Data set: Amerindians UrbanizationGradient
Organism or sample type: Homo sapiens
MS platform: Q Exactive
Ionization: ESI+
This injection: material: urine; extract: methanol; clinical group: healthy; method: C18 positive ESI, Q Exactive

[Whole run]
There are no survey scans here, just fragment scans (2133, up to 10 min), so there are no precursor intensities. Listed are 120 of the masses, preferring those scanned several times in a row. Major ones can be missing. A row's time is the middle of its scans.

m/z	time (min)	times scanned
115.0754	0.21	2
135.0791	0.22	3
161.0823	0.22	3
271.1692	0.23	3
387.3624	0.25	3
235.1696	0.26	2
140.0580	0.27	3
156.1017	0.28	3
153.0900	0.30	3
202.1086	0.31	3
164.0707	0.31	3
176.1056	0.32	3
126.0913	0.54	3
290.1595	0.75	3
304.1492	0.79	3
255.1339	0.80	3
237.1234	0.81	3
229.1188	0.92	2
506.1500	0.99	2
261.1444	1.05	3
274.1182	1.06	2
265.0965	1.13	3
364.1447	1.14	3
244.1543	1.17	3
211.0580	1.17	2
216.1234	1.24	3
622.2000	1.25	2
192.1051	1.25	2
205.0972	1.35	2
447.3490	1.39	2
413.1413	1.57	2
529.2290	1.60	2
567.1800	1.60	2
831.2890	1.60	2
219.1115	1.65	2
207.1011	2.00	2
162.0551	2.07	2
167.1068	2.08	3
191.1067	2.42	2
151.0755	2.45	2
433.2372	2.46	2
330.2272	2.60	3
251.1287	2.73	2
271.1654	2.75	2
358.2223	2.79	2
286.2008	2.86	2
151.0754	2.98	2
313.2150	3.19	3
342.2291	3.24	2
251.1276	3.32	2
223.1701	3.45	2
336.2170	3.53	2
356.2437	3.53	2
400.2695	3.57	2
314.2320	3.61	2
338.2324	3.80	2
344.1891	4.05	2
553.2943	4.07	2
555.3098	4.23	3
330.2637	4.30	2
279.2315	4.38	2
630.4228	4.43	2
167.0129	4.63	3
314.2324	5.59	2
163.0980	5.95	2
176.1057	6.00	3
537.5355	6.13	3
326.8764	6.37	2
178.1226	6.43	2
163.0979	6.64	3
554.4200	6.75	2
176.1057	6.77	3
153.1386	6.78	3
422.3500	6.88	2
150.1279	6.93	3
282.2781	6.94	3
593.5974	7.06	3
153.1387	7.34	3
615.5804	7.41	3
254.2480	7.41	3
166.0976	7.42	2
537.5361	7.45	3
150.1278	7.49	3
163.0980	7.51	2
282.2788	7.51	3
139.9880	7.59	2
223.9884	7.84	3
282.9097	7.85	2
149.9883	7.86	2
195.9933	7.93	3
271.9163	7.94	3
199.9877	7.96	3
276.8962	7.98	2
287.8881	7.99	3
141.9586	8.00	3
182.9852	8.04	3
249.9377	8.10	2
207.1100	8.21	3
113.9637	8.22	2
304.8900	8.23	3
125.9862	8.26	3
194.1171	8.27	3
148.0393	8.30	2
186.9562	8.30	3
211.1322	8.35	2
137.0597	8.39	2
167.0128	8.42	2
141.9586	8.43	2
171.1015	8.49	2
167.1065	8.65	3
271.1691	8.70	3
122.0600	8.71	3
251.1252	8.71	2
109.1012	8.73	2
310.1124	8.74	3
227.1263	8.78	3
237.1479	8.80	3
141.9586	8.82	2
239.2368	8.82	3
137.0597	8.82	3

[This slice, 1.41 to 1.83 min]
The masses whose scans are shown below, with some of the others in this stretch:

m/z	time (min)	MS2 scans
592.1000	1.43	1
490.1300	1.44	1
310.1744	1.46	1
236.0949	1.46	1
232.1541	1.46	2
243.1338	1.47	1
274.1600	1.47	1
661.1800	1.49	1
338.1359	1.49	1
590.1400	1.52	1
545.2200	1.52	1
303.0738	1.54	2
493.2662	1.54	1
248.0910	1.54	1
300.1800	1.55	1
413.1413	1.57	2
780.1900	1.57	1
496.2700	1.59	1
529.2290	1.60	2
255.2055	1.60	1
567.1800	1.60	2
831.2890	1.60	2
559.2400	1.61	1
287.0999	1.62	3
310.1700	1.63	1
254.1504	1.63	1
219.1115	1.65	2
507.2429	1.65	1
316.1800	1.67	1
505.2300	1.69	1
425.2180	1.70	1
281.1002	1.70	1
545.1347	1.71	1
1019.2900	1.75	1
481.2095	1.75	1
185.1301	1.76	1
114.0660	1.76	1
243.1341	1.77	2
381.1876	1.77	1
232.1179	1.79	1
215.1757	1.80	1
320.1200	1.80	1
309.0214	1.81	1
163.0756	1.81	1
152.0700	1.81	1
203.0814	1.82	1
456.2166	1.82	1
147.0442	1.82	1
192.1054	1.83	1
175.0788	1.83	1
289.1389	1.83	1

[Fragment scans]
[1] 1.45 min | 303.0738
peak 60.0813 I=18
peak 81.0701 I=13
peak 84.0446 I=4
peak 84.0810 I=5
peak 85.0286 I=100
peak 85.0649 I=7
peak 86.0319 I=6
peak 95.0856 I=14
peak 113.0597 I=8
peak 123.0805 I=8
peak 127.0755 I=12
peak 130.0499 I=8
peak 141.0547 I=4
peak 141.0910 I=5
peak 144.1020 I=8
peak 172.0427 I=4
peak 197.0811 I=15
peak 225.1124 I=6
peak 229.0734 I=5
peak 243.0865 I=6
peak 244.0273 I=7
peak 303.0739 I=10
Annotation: Likely Phenylacetylglutamine, NC(=O)CCC(NC(=O)Cc1ccccc1)C(=O)O (C13H16N2O4, [M+K]+). Class: Carboxylic acids and derivatives. This ion alone may not settle the call.
Annotated peaks: 303.0739: C13H16KN2O4+ (precursor) | 229.0734: C11H14KN2O+ (loss of C2H2O3) | 197.0811: C10H13O4+ | 144.1020: C7H14NO2+ | 141.0910: C8H13O2+ | 130.0499: C5H8NO3+ | 127.0755: C7H11O2+ | 123.0805: C8H11O+ | 113.0597: C6H9O2+ | 95.0856: C7H11+ | 85.0649: C5H9O+ | 85.0286: C4H5O2+ | 84.0810: C5H10N+ | 84.0446: C4H6NO+ | 81.0701: C6H9+ | 60.0813: C3H10N+

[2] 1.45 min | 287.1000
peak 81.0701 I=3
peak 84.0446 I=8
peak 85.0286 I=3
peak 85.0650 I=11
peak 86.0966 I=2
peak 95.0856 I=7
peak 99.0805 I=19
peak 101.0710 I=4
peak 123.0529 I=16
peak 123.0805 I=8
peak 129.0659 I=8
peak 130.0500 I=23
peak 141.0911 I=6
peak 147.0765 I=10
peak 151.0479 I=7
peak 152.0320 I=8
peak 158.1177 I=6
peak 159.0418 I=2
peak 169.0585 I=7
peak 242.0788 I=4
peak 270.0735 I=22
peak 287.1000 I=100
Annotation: Tentatively Phenylacetylglutamine, NC(=O)CCC(NC(=O)Cc1ccccc1)C(=O)O (C13H16N2O4, [M+Na]+). Class: Carboxylic acids and derivatives.
Structure candidates for C13H16N2O4 [M+Na]+, most likely first: Phenylacetylglutamine, NC(=O)CCC(NC(=O)Cc1ccccc1)C(=O)O: 65% | other: 35%
Annotated peaks: 287.1000: C13H16N2NaO4+ (precursor) | 270.0735: C13H13NNaO4+ (loss of NH3) | 242.0788: C12H13NNaO3+ (loss of CH3NO) | 169.0585: C5H10N2NaO3+ | 159.0418: C8H8NaO2+ | 152.0320: C5H7NNaO3+ | 151.0479: C5H8N2NaO2+ | 147.0765: C5H11N2O3+ | 141.0911: C8H13O2+ | 130.0500: C5H8NO3+ | 129.0659: C5H9N2O2+ | 123.0805: C8H11O+ | 123.0529: C4H8N2NaO+ | 101.0710: C4H9N2O+ | 99.0805: C6H11O+ | 95.0856: C7H11+ | 86.0966: C5H12N+ | 85.0650: C5H9O+ | 85.0286: C4H5O2+ | 84.0446: C4H6NO+ | 81.0701: C6H9+

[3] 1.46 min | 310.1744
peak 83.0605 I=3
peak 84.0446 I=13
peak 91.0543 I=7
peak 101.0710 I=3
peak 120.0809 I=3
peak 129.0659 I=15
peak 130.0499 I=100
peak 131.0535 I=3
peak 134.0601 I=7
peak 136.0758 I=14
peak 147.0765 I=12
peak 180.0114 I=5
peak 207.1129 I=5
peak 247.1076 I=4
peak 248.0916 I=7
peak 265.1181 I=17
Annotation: Ion formula probably C15H24N3O4+.
Annotated peaks: 265.1181: C13H17N2O4+ (loss of C2H7N) | 247.1076: C13H15N2O3+ | 207.1129: C11H15N2O2+ | 147.0765: C5H11N2O3+ | 136.0758: C8H10NO+ | 134.0601: C8H8NO+ | 130.0499: C5H8NO3+ | 129.0659: C5H9N2O2+ | 91.0543: C7H7+ | 84.0446: C4H6NO+

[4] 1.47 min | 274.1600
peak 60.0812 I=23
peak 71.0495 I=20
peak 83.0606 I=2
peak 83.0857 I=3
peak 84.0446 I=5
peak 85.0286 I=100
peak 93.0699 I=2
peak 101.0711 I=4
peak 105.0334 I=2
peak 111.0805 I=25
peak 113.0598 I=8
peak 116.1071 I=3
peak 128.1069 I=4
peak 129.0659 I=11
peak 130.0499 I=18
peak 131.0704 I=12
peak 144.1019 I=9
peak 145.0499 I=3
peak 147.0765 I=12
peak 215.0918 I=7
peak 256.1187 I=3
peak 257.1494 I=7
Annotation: Low-mass fragments fit 129.0659 C5H9N2O2+, 85.0286 C4H5O2+, 84.0446 C4H6NO+, 71.0495 C4H7O+, 60.0812 C3H10N+.

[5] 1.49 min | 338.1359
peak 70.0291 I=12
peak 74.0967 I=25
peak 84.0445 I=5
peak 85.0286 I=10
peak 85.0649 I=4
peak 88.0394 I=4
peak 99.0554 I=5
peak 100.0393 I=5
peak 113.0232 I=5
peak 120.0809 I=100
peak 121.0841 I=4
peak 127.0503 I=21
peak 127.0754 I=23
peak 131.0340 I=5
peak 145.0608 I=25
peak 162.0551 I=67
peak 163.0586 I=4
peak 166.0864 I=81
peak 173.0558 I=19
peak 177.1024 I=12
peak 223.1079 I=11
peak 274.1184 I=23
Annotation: Ion formula probably C15H20N3O6+. A better scan would help confirm this.
Structure candidates for C15H19N3O6 [M+H]+, most likely first: Asp-Gly-Phe, NC(CC(=O)O)C(=O)NCC(=O)NC(Cc1ccccc1)C(=O)O: 14% | other: 86%
Annotated peaks: 274.1184: C14H16N3O3+ (loss of CH2O2 + H2O) | 223.1079: C11H15N2O3+ | 177.1024: C10H13N2O+ | 173.0558: C6H9N2O4+ | 166.0864: C9H12NO2+ | 162.0551: C9H8NO2+ | 145.0608: C5H9N2O3+ | 131.0340: C5H7O4+ | 127.0754: C7H11O2+ | 127.0503: C5H7N2O2+ | 120.0809: C8H10N+ | 113.0232: C5H5O3+ | 100.0393: C4H6NO2+ | 99.0554: C4H7N2O+ | 85.0649: C5H9O+ | 85.0286: C4H5O2+ | 84.0445: C4H6NO+ | 74.0967: C4H12N+ | 70.0291: C3H4NO+

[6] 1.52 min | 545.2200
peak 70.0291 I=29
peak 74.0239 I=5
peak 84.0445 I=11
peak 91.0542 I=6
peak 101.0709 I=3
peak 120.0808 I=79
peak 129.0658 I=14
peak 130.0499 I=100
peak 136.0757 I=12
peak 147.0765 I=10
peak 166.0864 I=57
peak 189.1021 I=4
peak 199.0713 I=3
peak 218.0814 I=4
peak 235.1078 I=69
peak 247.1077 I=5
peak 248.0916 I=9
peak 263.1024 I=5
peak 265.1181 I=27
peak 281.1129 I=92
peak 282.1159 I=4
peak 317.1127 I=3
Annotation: Low-mass fragments fit 147.0765 C5H11N2O3+, 130.0499 C5H8NO3+, 129.0658 C5H9N2O2+, 120.0808 C8H10N+, 91.0542 C7H7+, 84.0445 C4H6NO+, 70.0291 C3H4NO+.

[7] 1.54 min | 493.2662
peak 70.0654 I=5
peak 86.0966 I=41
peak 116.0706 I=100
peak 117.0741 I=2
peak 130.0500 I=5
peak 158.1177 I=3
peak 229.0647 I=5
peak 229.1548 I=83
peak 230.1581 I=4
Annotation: Ion formula probably C24H37N4O7+.
Annotated peaks: 229.1548: C11H21N2O3+ | 229.0647: C17H9O+ | 130.0500: C5H8NO3+ | 116.0706: C5H10NO2+ | 86.0966: C5H12N+ | 70.0654: C4H8N+

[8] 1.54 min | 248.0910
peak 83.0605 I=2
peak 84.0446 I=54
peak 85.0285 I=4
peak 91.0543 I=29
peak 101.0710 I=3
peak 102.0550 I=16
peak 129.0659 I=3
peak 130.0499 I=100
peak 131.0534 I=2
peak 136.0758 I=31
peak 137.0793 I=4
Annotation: Tentatively N-Phenylacetylglutamic acid, O=C(O)CCC(NC(=O)Cc1ccccc1)C(=O)O or a related isomer (C13H15NO5, [M+H-H2O]+). Class: Carboxylic acids and derivatives.
Structure candidates for C13H15NO5 [M+H-H2O]+, most likely first: N-Phenylacetylglutamic acid, O=C(O)CCC(NC(=O)Cc1ccccc1)C(=O)O: 45% | other: 55%
Annotated peaks: 136.0758: C8H10NO+ | 130.0499: C5H8NO3+ | 102.0550: C4H8NO2+ | 91.0543: C7H7+ | 85.0285: C4H5O2+ | 84.0446: C4H6NO+

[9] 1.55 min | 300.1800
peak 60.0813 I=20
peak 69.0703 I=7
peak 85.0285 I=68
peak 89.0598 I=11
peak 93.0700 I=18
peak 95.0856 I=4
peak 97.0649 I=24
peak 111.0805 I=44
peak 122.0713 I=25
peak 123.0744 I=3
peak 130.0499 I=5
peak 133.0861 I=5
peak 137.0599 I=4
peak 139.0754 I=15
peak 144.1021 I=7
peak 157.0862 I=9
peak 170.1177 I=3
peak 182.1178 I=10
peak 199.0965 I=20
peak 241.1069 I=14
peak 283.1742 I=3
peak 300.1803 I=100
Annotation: Fragments are those of a acylcarnitine. Mass fits CAR 8:2;O, C15H25NO5, as [M+H]+.
Annotated peaks: 300.1803: C15H26NO5+ (precursor) | 241.1069: C12H17O5+ (loss of C3H9N) | 199.0965: C10H15O4+ | 182.1178: C10H16NO2+ | 170.1177: C9H16NO2+ | 157.0862: C8H13O3+ | 144.1021: C7H14NO2+ | 139.0754: C8H11O2+ | 137.0599: C8H9O2+ | 133.0861: C6H13O3+ | 130.0499: C5H8NO3+ | 111.0805: C7H11O+ | 97.0649: C6H9O+ | 95.0856: C7H11+ | 93.0700: C7H9+ | 89.0598: C4H9O2+ | 85.0285: C4H5O2+ | 69.0703: C5H9+ | 60.0813: C3H10N+

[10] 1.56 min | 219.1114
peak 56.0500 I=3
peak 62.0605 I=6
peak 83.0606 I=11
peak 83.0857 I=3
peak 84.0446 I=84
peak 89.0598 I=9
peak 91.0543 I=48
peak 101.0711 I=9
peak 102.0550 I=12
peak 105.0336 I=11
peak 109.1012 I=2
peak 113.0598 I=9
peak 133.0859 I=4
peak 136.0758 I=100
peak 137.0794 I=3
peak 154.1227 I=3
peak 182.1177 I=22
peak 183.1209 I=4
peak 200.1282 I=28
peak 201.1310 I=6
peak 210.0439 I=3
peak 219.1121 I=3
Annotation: C12H15N2O2+; most likely C12H14N2O2 as [M+H]+. No structure assigned.
Annotated peaks: 219.1121: C12H15N2O2+ (precursor) | 136.0758: C8H10NO+ (loss of C4H5NO) | 113.0598: C6H9O2+ | 105.0336: C7H5O+ | 102.0550: C4H8NO2+ | 101.0711: C4H9N2O+ | 91.0543: C7H7+ | 84.0446: C4H6NO+ | 83.0606: C4H7N2+ | 62.0605: C2H8NO+

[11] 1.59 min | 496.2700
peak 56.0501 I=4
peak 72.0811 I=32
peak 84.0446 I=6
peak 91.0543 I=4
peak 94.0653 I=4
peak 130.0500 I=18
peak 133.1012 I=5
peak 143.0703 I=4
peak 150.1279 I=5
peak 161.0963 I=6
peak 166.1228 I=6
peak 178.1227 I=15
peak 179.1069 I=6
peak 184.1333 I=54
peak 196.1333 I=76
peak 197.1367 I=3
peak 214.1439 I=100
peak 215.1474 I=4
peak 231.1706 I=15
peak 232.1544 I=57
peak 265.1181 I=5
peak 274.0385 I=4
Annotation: Low-mass fragments fit 133.1012 C10H13+, 130.0500 C5H8NO3+, 84.0446 C4H6NO+, 72.0811 C4H10N+. Tentative formulas, best first: C21H42N3O8S+ 0.09.

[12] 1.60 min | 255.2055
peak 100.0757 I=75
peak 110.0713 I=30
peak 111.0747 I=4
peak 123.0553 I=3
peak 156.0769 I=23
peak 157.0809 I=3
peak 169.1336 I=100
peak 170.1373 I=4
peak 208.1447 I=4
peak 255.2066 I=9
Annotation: Tentative formulas, best first: C14H27N2O2+ 0.14.

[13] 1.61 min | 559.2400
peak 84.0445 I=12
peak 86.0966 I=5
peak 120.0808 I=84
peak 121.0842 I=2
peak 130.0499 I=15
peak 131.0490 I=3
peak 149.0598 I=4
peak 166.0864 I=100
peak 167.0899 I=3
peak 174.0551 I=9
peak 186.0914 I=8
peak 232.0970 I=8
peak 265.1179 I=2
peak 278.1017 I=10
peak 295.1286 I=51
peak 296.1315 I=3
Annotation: Low-mass fragments fit 130.0499 C5H8NO3+, 120.0808 C8H10N+, 86.0966 C5H12N+, 84.0445 C4H6NO+.

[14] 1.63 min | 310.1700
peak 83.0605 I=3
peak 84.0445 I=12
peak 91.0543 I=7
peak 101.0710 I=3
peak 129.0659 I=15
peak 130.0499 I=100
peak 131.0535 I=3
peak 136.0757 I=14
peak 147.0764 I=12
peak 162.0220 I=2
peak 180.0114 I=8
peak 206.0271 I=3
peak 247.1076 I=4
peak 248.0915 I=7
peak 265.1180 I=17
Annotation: Low-mass fragments fit 91.0543 C7H7+, 84.0445 C4H6NO+.

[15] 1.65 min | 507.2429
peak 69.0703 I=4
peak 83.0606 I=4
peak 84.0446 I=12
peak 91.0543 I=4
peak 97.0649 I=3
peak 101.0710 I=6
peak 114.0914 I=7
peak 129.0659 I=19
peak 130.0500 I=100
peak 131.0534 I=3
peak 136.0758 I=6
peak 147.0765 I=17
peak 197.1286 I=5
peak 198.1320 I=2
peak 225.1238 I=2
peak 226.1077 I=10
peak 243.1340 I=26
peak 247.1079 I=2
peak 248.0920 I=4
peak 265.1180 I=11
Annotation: The ion is C22H36N4NaO8+. Class: Carboxylic acids and derivatives. This ion alone may not settle the call.
Annotated peaks: 265.1180: C13H17N2O4+ | 243.1340: C11H19N2O4+ | 226.1077: C11H16NO4+ | 197.1286: C10H17N2O2+ | 147.0765: C5H11N2O3+ | 136.0758: C8H10NO+ | 130.0500: C5H8NO3+ | 129.0659: C5H9N2O2+ | 114.0914: C6H12NO+ | 101.0710: C4H9N2O+ | 91.0543: C7H7+ | 84.0446: C4H6NO+ | 69.0703: C5H9+

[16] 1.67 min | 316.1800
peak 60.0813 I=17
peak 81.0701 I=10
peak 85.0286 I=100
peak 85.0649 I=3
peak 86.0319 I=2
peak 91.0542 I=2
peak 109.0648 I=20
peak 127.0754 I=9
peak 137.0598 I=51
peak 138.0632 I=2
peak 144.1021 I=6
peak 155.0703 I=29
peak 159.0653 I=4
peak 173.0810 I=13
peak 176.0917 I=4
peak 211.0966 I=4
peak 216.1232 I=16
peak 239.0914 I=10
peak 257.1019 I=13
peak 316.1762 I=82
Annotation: Low-mass fragments fit 144.1021 C7H14NO2+, 85.0286 C4H5O2+, 81.0701 C6H9+, 60.0813 C3H10N+.

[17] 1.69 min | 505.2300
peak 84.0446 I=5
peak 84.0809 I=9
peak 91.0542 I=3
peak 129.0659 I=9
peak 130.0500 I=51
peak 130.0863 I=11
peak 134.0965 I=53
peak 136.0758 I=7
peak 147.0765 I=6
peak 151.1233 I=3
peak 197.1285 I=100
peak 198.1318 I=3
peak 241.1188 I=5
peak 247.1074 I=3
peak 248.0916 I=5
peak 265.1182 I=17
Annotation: Ion formula probably C24H33N4O8+. A better scan would help confirm this.
Annotated peaks: 265.1182: C13H17N2O4+ | 248.0916: C13H14NO4+ | 241.1188: C11H17N2O4+ | 197.1285: C10H17N2O2+ | 147.0765: C5H11N2O3+ | 136.0758: C8H10NO+ | 134.0965: C9H12N+ | 130.0863: C6H12NO2+ | 130.0500: C5H8NO3+ | 129.0659: C5H9N2O2+ | 84.0809: C5H10N+ | 84.0446: C4H6NO+

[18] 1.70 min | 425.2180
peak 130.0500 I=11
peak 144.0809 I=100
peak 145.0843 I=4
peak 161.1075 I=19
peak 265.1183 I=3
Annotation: Tentative formulas, best first: C23H29N4O4+ 0.61. Top candidate: [M+H]+ of C23H28N4O4. If C23H29N4O4+: peaks explained: 161.1075 C10H13N2+, 144.0809 C10H10N+, 130.0500 C5H8NO3+.

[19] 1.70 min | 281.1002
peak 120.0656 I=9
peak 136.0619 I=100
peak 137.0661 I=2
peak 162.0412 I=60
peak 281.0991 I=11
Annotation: Tentatively 3-hydroxy-2-(7H-purin-6-ylcarbamoylamino)butanoic acid, CC(O)C(NC(=O)Nc1ncnc2nc[nH]c12)C(=O)O (C10H12N6O4, [M+H]+).
Structure candidates for C10H12N6O4 [M+H]+, most likely first: 3-hydroxy-2-(7H-purin-6-ylcarbamoylamino)butanoic acid, CC(O)C(NC(=O)Nc1ncnc2nc[nH]c12)C(=O)O: 66% | other: 34%
Annotated peaks: 281.0991: C10H13N6O4+ (precursor) | 162.0412: C6H4N5O+ | 136.0619: C5H6N5+ | 120.0656: C4H10NO3+

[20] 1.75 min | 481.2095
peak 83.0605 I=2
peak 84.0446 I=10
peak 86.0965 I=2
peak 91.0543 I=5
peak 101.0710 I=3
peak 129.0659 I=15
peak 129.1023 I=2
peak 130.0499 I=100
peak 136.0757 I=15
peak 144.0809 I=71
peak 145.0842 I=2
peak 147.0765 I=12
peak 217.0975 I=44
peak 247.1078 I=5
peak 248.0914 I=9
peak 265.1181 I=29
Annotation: Low-mass fragments fit 147.0765 C5H11N2O3+, 144.0809 C10H10N+, 130.0499 C5H8NO3+, 129.0659 C5H9N2O2+, 91.0543 C7H7+, 84.0446 C4H6NO+.

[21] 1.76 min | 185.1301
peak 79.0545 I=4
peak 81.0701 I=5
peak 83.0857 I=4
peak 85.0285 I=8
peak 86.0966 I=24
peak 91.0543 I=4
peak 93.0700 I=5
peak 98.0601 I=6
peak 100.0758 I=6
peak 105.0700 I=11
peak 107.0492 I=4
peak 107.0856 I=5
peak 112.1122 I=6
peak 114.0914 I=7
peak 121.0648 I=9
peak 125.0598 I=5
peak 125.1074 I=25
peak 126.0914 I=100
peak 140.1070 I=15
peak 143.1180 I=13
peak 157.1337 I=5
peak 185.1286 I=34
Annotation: Low-mass fragments fit 125.1074 C7H13N2+, 112.1122 C7H14N+, 105.0700 C8H9+, 100.0758 C5H10NO+, 98.0601 C5H8NO+, 93.0700 C7H9+, 86.0966 C5H12N+, 85.0285 C4H5O2+.

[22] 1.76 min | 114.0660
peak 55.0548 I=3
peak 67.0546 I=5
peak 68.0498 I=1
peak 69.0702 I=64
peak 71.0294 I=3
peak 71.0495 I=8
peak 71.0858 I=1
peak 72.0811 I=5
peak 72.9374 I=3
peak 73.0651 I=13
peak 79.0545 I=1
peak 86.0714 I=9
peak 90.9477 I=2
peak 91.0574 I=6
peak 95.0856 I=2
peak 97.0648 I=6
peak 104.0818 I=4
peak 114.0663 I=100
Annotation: Ion formula probably C4H8N3O+. The call may need more than this one scan.

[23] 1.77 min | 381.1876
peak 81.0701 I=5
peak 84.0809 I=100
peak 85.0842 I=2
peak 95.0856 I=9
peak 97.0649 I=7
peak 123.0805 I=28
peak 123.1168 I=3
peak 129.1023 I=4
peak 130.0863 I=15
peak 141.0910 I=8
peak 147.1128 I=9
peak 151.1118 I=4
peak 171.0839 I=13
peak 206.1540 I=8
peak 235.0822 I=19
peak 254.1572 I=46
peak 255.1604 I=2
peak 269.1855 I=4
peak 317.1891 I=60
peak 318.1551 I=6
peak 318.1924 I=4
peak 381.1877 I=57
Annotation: Low-mass fragments fit 147.1128 C6H15N2O2+, 97.0649 C6H9O+, 95.0856 C7H11+, 84.0809 C5H10N+, 81.0701 C6H9+. Tentative formulas, best first: C16H33N2O4S2+ 0.38.

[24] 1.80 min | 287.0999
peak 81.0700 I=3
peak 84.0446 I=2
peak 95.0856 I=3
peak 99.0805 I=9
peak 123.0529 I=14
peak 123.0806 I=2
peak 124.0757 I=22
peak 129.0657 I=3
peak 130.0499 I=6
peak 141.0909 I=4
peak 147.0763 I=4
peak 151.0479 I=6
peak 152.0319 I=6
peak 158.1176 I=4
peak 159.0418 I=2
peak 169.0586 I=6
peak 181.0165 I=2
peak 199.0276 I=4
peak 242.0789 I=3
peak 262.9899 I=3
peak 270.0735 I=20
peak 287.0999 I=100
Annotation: [M+Na]+ of C13H16N2O4; probably Phenylacetylglutamine, NC(=O)CCC(NC(=O)Cc1ccccc1)C(=O)O or a near isomer. Class: Carboxylic acids and derivatives.
Structure candidates for C13H16N2O4 [M+Na]+, most likely first: Phenylacetylglutamine, NC(=O)CCC(NC(=O)Cc1ccccc1)C(=O)O: 45% | other: 55%
Annotated peaks: 287.0999: C13H16N2NaO4+ (precursor) | 270.0735: C13H13NNaO4+ (loss of NH3) | 242.0789: C12H13NNaO3+ (loss of CH3NO) | 169.0586: C5H10N2NaO3+ | 159.0418: C8H8NaO2+ | 152.0319: C5H7NNaO3+ | 151.0479: C5H8N2NaO2+ | 147.0763: C5H11N2O3+ | 141.0909: C8H13O2+ | 130.0499: C5H8NO3+ | 129.0657: C5H9N2O2+ | 124.0757: C7H10NO+ | 123.0806: C8H11O+ | 123.0529: C4H8N2NaO+ | 99.0805: C6H11O+ | 95.0856: C7H11+ | 84.0446: C4H6NO+ | 81.0700: C6H9+

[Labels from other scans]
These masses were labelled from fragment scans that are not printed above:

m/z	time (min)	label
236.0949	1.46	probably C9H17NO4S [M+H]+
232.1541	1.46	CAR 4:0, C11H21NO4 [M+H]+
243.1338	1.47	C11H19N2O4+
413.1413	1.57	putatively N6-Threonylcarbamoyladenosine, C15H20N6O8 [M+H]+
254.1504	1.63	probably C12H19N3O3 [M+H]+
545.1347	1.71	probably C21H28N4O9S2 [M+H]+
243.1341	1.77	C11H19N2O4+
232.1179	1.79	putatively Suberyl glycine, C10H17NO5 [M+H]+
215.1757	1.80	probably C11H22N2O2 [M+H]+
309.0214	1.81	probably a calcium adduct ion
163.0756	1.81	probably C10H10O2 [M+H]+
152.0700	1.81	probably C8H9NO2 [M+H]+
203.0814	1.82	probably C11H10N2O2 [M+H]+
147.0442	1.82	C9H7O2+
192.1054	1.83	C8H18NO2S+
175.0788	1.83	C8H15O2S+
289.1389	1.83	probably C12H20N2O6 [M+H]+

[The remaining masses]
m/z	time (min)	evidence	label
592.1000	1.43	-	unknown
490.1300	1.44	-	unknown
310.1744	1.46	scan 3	tentatively C15H24N3O4+
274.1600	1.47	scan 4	unknown
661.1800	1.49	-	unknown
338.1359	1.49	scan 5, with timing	tentatively C15H20N3O6+, though it may just be [M+K]+ of the molecule that gives 300.1800 (CAR 8:2;O)
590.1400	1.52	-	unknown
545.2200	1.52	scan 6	unknown
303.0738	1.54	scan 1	likely Phenylacetylglutamine, C13H16N2O4 [M+K]+
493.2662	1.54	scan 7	tentatively C24H37N4O7+
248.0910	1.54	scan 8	tentatively N-Phenylacetylglutamic acid or an isomer, C13H15NO5 [M+H-H2O]+
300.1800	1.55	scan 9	CAR 8:2;O, C15H25NO5 [M+H]+
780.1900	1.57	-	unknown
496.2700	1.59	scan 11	unknown
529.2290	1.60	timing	probably [2M+H]+ of the molecule that gives 303.0738 (likely Phenylacetylglutamine)
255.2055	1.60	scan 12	unknown
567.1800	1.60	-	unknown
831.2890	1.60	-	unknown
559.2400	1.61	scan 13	unknown
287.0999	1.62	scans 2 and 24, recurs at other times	likely Phenylacetylglutamine or an isomer, C13H16N2O4 [M+Na]+ (perhaps background, or a peak's tail)
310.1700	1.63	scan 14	unknown
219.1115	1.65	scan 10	probably C12H14N2O2 [M+H]+
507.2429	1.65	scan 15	probably C22H36N4NaO8+
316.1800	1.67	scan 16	unknown
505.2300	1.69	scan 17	tentatively C24H33N4O8+
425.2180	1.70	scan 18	unknown
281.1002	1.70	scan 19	tentatively 3-hydroxy-2-(7H-purin-6-ylcarbamoylamino)butanoic acid, C10H12N6O4 [M+H]+
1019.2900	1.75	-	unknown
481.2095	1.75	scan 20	unknown
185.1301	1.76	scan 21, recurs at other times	unknown (perhaps background, or a peak's tail)
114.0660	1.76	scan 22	tentatively C4H8N3O+
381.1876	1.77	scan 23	unknown
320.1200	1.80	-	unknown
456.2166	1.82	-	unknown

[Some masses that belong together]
- At 1.54 min, 2 masses probably come from one molecule, likely Phenylacetylglutamine (C13H16N2O4): 303.0738 [M+K]+ and 529.2290 [2M+H]+.